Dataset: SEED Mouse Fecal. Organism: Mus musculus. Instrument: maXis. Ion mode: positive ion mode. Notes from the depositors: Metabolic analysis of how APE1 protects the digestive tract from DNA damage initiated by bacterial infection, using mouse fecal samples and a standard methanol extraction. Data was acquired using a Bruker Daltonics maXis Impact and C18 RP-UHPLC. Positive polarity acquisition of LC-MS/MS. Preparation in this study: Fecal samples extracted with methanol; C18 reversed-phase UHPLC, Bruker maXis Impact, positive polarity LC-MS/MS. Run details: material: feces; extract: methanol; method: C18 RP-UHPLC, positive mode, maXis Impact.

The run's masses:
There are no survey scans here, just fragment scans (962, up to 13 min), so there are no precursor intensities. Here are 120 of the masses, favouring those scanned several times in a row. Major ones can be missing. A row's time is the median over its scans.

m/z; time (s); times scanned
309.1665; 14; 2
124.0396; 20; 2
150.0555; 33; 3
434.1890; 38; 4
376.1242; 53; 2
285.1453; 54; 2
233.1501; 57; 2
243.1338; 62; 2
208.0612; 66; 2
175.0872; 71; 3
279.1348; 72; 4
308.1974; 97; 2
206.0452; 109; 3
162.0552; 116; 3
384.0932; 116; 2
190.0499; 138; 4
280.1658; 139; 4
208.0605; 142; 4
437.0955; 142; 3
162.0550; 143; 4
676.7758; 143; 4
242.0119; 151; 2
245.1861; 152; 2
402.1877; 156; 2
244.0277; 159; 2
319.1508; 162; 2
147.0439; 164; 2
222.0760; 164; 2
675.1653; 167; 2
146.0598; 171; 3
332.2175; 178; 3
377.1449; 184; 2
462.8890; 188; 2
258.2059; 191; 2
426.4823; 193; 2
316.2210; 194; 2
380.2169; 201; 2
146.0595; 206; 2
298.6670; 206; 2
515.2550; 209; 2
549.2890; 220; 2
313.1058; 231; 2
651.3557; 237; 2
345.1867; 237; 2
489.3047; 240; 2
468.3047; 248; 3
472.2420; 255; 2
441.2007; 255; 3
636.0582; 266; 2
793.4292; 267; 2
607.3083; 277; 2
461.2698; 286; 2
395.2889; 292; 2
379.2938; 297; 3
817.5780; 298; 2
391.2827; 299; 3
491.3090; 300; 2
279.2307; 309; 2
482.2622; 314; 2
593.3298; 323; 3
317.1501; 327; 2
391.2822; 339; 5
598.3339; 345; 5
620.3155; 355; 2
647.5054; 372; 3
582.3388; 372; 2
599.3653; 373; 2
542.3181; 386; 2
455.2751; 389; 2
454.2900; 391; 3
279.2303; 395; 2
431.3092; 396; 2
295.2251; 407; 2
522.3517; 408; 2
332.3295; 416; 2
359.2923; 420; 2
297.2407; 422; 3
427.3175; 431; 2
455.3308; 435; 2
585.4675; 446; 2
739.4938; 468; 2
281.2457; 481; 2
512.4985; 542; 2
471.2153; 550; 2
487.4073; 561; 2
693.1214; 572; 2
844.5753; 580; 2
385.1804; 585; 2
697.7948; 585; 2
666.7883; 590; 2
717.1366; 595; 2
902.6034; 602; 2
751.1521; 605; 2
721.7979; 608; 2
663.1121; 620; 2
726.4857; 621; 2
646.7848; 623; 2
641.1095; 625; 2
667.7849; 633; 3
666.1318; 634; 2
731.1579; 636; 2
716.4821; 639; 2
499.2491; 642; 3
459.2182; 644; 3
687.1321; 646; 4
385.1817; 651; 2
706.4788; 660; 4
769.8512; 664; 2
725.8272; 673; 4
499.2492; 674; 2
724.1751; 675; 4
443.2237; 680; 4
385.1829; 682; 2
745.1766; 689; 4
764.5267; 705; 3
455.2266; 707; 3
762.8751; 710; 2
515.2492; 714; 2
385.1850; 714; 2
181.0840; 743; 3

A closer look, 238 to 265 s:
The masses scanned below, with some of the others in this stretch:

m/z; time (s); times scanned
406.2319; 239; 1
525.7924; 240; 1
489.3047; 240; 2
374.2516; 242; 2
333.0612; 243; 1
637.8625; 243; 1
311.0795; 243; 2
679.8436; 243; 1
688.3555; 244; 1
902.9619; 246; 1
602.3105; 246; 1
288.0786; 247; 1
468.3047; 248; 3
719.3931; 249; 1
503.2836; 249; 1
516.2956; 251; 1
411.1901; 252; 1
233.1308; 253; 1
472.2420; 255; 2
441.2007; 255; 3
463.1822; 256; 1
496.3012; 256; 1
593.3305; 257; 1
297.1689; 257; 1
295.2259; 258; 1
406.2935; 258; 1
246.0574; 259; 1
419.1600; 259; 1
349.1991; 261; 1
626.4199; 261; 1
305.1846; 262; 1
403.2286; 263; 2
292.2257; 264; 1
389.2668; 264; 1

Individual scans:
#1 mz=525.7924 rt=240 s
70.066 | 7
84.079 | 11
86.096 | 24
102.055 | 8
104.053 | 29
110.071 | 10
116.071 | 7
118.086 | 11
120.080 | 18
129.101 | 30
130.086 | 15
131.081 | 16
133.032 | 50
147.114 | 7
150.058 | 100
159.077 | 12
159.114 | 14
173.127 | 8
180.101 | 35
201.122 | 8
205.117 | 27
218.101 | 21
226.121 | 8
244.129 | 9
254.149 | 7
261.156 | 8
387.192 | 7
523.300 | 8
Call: Fragments with one fitting formula: 118.086 C5H12NO2+, 116.071 C5H10NO2+, 102.055 C4H8NO2+, 86.096 C5H12N+, 84.079 C5H10N+, 70.066 C4H8N+. Possible markers: 86.096 (leucine or isoleucine immonium).

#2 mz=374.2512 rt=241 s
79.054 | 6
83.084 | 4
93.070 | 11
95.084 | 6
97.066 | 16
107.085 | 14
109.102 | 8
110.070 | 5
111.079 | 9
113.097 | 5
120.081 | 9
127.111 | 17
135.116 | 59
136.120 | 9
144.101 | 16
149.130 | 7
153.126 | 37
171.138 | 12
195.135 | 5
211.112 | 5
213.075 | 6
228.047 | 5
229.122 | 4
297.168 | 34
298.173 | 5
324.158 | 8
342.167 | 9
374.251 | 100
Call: Likely formula C19H35NO6 ([M+H]+, ion C19H36NO6+). (p = 0.78).
Peaks:
  79.054: C6H7+
  83.084: C6H11+
  93.070: C7H9+
  95.084: C7H11+
  97.066: C6H9O+
  107.085: C8H11+
  109.102: C8H13+
  111.079: C7H11O+
  113.097: C7H13O+
  120.081: C8H10N+
  127.111: C8H15O+
  135.116: C10H15+
  144.101: C7H14NO2+
  153.126: C10H17O+
  171.138: C10H19O2+
  195.135: C12H19O2+
  297.168: C16H25O5+
  374.251: C19H36NO6+ precursor
Structure candidates for C19H35NO6 [M+H]+, most likely first:
  CCCCCC(O)C1CCC(CC(=O)OC(CC(=O)[O-])C[N+](C)(C)C)O1 (in silico) 12%
  other 88%

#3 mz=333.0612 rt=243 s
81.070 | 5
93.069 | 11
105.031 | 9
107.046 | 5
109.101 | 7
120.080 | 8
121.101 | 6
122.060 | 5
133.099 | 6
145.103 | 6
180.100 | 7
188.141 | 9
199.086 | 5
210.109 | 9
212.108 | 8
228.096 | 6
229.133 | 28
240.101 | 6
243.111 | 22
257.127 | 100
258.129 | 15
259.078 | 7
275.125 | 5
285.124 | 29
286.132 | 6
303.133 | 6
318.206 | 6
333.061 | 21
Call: Ion formula C12H14N4NaO4S+; adduct and structure open. This ion alone may not settle the call. Some main peaks are unassigned, so the spectrum may be mixed.

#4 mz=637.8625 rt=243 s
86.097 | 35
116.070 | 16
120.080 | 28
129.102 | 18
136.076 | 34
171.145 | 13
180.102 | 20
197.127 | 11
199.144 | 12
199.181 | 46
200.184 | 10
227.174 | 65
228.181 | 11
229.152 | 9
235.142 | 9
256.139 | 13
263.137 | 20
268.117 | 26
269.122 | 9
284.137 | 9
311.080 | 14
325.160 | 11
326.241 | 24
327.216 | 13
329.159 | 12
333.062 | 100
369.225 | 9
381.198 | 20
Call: Fragments with one fitting formula: 116.070 C5H10NO2+, 86.097 C5H12N+. Possible markers: 86.097 (leucine or isoleucine immonium).

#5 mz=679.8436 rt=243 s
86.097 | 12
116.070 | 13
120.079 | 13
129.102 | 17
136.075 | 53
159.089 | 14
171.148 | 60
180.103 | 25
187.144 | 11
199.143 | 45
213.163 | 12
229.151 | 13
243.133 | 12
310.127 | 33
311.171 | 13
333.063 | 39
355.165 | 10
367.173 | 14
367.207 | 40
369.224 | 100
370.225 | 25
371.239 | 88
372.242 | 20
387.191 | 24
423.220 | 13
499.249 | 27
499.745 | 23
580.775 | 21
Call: Fragments with one fitting formula: 116.070 C5H10NO2+, 86.097 C5H12N+.

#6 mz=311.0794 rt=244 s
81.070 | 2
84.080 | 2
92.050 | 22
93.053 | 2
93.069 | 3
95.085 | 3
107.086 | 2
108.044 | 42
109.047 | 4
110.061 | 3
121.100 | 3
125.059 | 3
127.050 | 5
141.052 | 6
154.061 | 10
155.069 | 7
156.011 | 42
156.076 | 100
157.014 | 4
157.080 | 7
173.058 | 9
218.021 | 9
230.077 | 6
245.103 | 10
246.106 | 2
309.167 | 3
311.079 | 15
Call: [M+H]+ of C12H14N4O4S, probably Sulfadimethoxine, COc1cc(NS(=O)(=O)c2ccc(N)cc2)nc(OC)n1. (p = 0.78).
Peaks:
  92.050: C6H6N+
  108.044: C6H6NO+
  127.050: C5H7N2O2+
  154.061: C6H8N3O2+
  156.011: C6H6NO2S+
  156.076: C6H10N3O2+
  218.021: C6H8N3O4S+ loss of C6H7N
  245.103: C12H13N4O2+ loss of H2O2S
  311.079: C12H15N4O4S+ precursor
Structure candidates for C12H14N4O4S [M+H]+, most likely first:
  Sulfadimethoxine, COc1cc(NS(=O)(=O)c2ccc(N)cc2)nc(OC)n1 78%
  sulphamoprine, COc1cc(OC)nc(NS(=O)(=O)c2ccc(N)cc2)n1 9%
  Sulfadoxine, COc1ncnc(NS(=O)(=O)c2ccc(N)cc2)c1OC 5%
  other 8%

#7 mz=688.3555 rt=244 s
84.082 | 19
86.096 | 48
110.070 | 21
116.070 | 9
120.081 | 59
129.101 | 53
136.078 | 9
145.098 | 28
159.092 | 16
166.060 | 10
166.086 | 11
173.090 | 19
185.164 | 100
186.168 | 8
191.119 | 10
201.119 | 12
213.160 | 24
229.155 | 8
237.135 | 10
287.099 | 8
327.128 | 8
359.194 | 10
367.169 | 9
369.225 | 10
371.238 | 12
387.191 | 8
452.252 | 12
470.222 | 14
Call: Fragments with one fitting formula: 120.081 C8H10N+, 116.070 C5H10NO2+, 86.096 C5H12N+, 84.082 C5H10N+. Possible markers: 120.081 (phenylalanine immonium), 86.096 (leucine or isoleucine immonium), 84.082 (lysine or pipecolate immonium).

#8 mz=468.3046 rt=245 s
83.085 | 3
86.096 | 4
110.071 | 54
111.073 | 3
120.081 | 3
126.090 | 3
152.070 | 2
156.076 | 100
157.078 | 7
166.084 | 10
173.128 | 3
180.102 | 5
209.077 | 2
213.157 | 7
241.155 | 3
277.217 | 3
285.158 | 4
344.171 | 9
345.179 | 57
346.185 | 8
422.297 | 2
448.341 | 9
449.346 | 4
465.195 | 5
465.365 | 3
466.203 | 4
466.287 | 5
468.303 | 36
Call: Likely formula C24H41N3O6 ([M+H]+, ion C24H42N3O6+). This scan alone may not settle the call. (p = 0.71).
Peaks:
  86.096: C5H12N+
  110.071: C5H8N3+
  156.076: C6H10N3O2+
  166.084: C9H12NO2+
  180.102: C10H14NO2+
  213.157: C11H21N2O2+
  468.303: C24H42N3O6+ precursor

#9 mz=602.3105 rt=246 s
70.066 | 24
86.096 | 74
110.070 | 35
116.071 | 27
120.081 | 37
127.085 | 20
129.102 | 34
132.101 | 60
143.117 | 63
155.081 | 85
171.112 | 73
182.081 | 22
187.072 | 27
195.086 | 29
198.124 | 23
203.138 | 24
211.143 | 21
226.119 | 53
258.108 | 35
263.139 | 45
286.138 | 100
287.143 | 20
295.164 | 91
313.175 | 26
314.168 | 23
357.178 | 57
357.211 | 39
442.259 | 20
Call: Fragments with one fitting formula: 120.081 C8H10N+, 116.071 C5H10NO2+, 86.096 C5H12N+, 70.066 C4H8N+. Possible markers: 120.081 (phenylalanine immonium), 86.096 (leucine or isoleucine immonium), 70.066 (proline immonium).

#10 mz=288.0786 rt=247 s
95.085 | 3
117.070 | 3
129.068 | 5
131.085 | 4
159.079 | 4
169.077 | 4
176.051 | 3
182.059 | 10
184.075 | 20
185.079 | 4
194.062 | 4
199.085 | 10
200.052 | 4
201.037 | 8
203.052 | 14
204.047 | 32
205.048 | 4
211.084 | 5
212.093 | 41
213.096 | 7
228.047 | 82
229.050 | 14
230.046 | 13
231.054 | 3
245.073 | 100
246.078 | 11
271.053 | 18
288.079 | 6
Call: Ion formula probably C14H14N3O2S+. (p = 0.53).
Peaks:
  129.068: C10H9+
  182.059: C12H8NO+
  184.075: C12H10NO+
  199.085: C12H11N2O+ loss of C2H3NOS
  201.037: C12H9OS+ loss of C2H5N3O
  203.052: C12H11OS+ loss of C2H3N3O
  204.047: C11H10NOS+ loss of C3H4N2O
  211.084: C13H11N2O+ loss of CH3NOS
  228.047: C13H10NOS+ loss of CH4N2O
  245.073: C13H13N2OS+ loss of HNCO
  271.053: C14H11N2O2S+ loss of NH3
  288.079: C14H14N3O2S+ precursor

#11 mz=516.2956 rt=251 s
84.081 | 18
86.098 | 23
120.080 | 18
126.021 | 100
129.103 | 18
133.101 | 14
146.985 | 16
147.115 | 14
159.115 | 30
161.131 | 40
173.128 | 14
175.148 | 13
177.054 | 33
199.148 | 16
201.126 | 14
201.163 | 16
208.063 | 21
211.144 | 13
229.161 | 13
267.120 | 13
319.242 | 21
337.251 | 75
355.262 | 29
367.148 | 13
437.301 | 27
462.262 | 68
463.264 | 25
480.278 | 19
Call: Tentatively taurohyocholic acid, CC(CCC(=O)NCCS(=O)(=O)O)C1CCC2C3C(O)C(O)C4CC(O)CCC4(C)C3CCC12C or a related isomer (C26H45NO7S, [M+H]+). (p = 0.60).
Peaks:
  84.081: C5H10N+
  86.098: C5H12N+
  120.080: C8H10N+
  126.021: C2H8NO3S+
  133.101: C10H13+
  147.115: C11H15+
  159.115: C12H15+
  161.131: C12H17+
  175.148: C13H19+
  177.054: C10H9O3+
  199.148: C15H19+
  201.126: C14H17O+
  201.163: C15H21+
  208.063: C7H14NO4S+
  229.161: C13H25OS+
  337.251: C24H33O+
  480.278: C26H42NO5S+ loss of 2 H2O
Structure candidates for C26H45NO7S [M+H]+, most likely first:
  taurohyocholic acid, CC(CCC(=O)NCCS(=O)(=O)O)C1CCC2C3C(O)C(O)C4CC(O)CCC4(C)C3CCC12C 37%
  CC(CCC(=O)NCCS(=O)(=O)O)C1CCC2C3(O)CCC4CC(O)CCC4(C)C3CC(O)C12C 7%
  other 56%

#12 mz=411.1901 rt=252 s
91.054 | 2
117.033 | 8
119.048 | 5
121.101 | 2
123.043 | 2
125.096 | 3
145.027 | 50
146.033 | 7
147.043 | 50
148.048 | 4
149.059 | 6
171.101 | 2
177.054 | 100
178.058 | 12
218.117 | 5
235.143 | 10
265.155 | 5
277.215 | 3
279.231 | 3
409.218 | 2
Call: [M+H]+ of C23H26N2O5, probably COc1cc(C=CC(=O)NCCCCNC(=O)C=Cc2ccc(O)cc2)ccc1O. (p = 0.71).
Peaks:
  117.033: C8H5O+
  119.048: C8H7O+
  145.027: C9H5O2+
  147.043: C9H7O2+ coumaroyl acylium
  149.059: C9H9O2+
  177.054: C10H9O3+ feruloyl acylium
  218.117: C13H16NO2+
  235.143: C13H19N2O2+
Structure candidates for C23H26N2O5 [M+H]+, most likely first:
  COc1cc(C=CC(=O)NCCCCNC(=O)C=Cc2ccc(O)cc2)ccc1O 71%
  Coumaroyl feruloylputrescine, COc1cc(C=CC(=O)N(CCCCN)C(=O)C=Cc2ccc(O)cc2)ccc1O 4%
  other 25%

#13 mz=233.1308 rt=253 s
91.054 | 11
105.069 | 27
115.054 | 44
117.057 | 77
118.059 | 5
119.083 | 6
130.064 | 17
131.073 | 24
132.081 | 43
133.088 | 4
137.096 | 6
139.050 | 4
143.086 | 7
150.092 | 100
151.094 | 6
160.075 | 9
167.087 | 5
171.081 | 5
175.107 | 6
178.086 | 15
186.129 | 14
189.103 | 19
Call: Fragments with one fitting formula: 132.081 C9H10N+, 91.054 C7H7+. Ranked ion formulas (unconfirmed): C10H21N2O2S+ 0.15.

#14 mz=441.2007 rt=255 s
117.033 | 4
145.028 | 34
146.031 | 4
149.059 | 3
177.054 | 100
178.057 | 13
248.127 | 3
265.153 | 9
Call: C24H28N2O6, [M+H]+: Diferuloyl putrescine or an isomer (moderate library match). COc1cc(C=CC(=O)NCCCCNC(=O)C=Cc2ccc(O)c(OC)c2)ccc1O.
Peaks:
  117.033: C8H5O+
  145.028: C9H5O2+
  149.059: C9H9O2+
  177.054: C10H9O3+
  248.127: C14H18NO3+
  265.153: C14H21N2O3+

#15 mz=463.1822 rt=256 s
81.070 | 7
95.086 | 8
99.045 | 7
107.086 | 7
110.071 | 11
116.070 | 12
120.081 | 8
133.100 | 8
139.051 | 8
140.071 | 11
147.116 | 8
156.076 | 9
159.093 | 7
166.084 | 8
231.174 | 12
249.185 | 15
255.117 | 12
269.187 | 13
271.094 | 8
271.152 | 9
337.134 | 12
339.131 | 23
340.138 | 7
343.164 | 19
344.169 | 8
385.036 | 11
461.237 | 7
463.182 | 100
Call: Appears at about the same time as scan 14, and the two masses fit one molecule, C24H28N2O6, as [M+H]+ there and [M+Na]+ here. Tentatively Diferuloyl putrescine, COc1cc(C=CC(=O)NCCCCNC(=O)C=Cc2ccc(O)c(OC)c2)ccc1O or a related isomer (C24H28N2O6, [M+Na]+). This ion alone may not settle the call. (p = 0.51).
Peaks:
  81.070: C6H9+
  95.086: C7H11+
  99.045: C5H7O2+
  107.086: C8H11+
  116.070: C5H10NO2+
  120.081: C8H10N+
  140.071: C7H10NO2+
  147.116: C11H15+
  156.076: C9H11NNa+
  231.174: C16H23O+
  249.185: C16H25O2+
  463.182: C24H28N2NaO6+ precursor

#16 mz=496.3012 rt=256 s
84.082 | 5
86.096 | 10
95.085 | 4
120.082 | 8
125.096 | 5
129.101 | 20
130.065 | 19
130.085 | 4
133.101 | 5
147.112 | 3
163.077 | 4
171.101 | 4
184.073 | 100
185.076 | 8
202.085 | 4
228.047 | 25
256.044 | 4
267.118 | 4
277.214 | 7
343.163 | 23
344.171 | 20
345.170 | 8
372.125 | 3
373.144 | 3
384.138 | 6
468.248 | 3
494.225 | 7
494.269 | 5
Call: Tentatively the lipid PC 15:0 (C23H46NO8P, [M+H]+). (p = 0.66).
Peaks:
  86.096: C5H12N+
  120.082: C8H10N+
  125.096: C8H13O+
  130.065: C9H8N+
  133.101: C10H13+
  171.101: C9H15O3+
  184.073: C5H15NO4P+

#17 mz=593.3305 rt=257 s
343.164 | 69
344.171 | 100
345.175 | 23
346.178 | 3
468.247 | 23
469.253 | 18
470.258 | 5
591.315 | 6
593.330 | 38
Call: Likely formula C33H44N4O6 ([M+H]+, ion C33H45N4O6+). (p = 0.88).
Peaks:
  343.164: C19H23N2O4+
  469.253: C28H37O6+
  593.330: C33H45N4O6+ precursor
Structure candidates for C33H44N4O6 [M+H]+, most likely first:
  CCC1=C(C)C(=O)NC1CC1=NC(=Cc2[nH]c(CC3NC(=O)C(CC)C3C)c(C)c2CCC(=O)O)C(CCC(=O)O)=C1C (in silico) 12%
  CCC=C(C)C(Cc1[nH]c(C=C2N=C(CC3NC(=O)C(C)=C3CC)C(C)=C2CCC(=O)O)c(CCC(=O)O)c1C)NC=O 4%
  other 84%

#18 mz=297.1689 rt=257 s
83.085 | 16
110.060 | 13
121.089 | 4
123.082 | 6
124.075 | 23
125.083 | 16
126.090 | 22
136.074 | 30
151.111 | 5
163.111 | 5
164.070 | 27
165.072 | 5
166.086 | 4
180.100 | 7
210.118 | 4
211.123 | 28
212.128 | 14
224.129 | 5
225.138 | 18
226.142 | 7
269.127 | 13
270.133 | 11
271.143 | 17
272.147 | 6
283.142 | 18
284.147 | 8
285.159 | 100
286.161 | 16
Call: Ion formula probably C16H25O5+. This scan alone may not settle the call. Some main peaks are unassigned, so the spectrum may be mixed.

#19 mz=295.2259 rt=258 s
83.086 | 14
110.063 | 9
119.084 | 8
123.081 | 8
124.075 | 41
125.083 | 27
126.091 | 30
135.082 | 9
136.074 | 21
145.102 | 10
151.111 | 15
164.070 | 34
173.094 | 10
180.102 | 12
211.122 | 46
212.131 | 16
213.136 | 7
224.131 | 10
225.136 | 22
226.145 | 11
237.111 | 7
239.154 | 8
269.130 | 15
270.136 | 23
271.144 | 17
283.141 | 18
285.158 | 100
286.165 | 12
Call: Fragments with one fitting formula: 83.086 C6H11+.

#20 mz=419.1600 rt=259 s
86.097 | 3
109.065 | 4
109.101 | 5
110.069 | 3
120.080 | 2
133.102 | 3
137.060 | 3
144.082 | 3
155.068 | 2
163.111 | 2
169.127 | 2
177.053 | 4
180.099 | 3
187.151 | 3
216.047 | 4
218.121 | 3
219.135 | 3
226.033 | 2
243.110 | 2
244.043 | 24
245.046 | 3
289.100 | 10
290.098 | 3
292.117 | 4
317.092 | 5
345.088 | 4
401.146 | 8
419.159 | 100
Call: Fragments with one fitting formula: 109.101 C8H13+, 86.097 C5H12N+.

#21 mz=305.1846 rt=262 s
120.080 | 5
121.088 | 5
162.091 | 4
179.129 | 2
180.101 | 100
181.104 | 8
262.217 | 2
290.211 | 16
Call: Ranked ion formulas (unconfirmed): C17H25N2O3+ 0.53. If right, neutral C17H24N2O3, [M+H]+. Under C17H25N2O3+: peaks explained: 180.101 C10H14NO2+, 120.080 C8H10N+.

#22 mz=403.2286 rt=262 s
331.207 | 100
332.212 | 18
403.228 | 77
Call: Likely formula C18H36O8 ([M+Na]+, ion C18H36NaO8+). (p = 0.85)

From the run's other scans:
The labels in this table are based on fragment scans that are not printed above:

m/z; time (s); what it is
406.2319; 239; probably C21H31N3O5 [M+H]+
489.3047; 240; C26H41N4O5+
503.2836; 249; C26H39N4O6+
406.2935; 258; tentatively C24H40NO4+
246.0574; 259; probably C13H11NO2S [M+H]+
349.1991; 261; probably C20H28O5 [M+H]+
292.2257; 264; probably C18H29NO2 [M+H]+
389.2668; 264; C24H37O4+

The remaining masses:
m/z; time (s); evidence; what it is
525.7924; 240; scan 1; unknown
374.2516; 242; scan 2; probably C19H35NO6 [M+H]+
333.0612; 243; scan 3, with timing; probably [M+Na]+ of the molecule that gives 311.0795 (likely Sulfadimethoxine), often an added standard
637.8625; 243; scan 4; unknown
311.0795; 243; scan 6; likely Sulfadimethoxine, C12H14N4O4S [M+H]+, often an added standard
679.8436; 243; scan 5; unknown
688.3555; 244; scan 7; unknown
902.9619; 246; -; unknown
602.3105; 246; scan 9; unknown
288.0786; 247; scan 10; tentatively C14H14N3O2S+
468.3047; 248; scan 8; probably C24H41N3O6 [M+H]+
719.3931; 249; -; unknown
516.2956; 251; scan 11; tentatively taurohyocholic acid or an isomer, C26H45NO7S [M+H]+
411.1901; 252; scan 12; likely COc1cc(C=CC(=O)NCCCCNC(=O)C=Cc2ccc(O)cc2)ccc1O, C23H26N2O5 [M+H]+
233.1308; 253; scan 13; unknown
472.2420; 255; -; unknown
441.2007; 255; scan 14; tentatively Diferuloyl putrescine or an isomer, C24H28N2O6 [M+H]+
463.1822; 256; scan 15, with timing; probably [M+Na]+ of the molecule that gives 441.2007 (tentatively Diferuloyl putrescine or an isomer)
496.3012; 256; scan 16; tentatively PC 15:0, C23H46NO8P [M+H]+
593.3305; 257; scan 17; probably C33H44N4O6 [M+H]+
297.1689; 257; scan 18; tentatively C16H25O5+ (the spectrum may be mixed)
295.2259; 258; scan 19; unknown
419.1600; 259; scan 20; unknown
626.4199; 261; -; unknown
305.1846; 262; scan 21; unknown
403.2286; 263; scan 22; probably C18H36O8 [M+Na]+

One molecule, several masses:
- At 243 s, 2 masses probably come from one molecule, likely Sulfadimethoxine (C12H14N4O4S), often an added standard: 311.0795 [M+H]+ and 333.0612 [M+Na]+.
- At 255 s, 2 masses probably come from one molecule, tentatively Diferuloyl putrescine or an isomer (C24H28N2O6): 441.2007 [M+H]+ and 463.1822 [M+Na]+.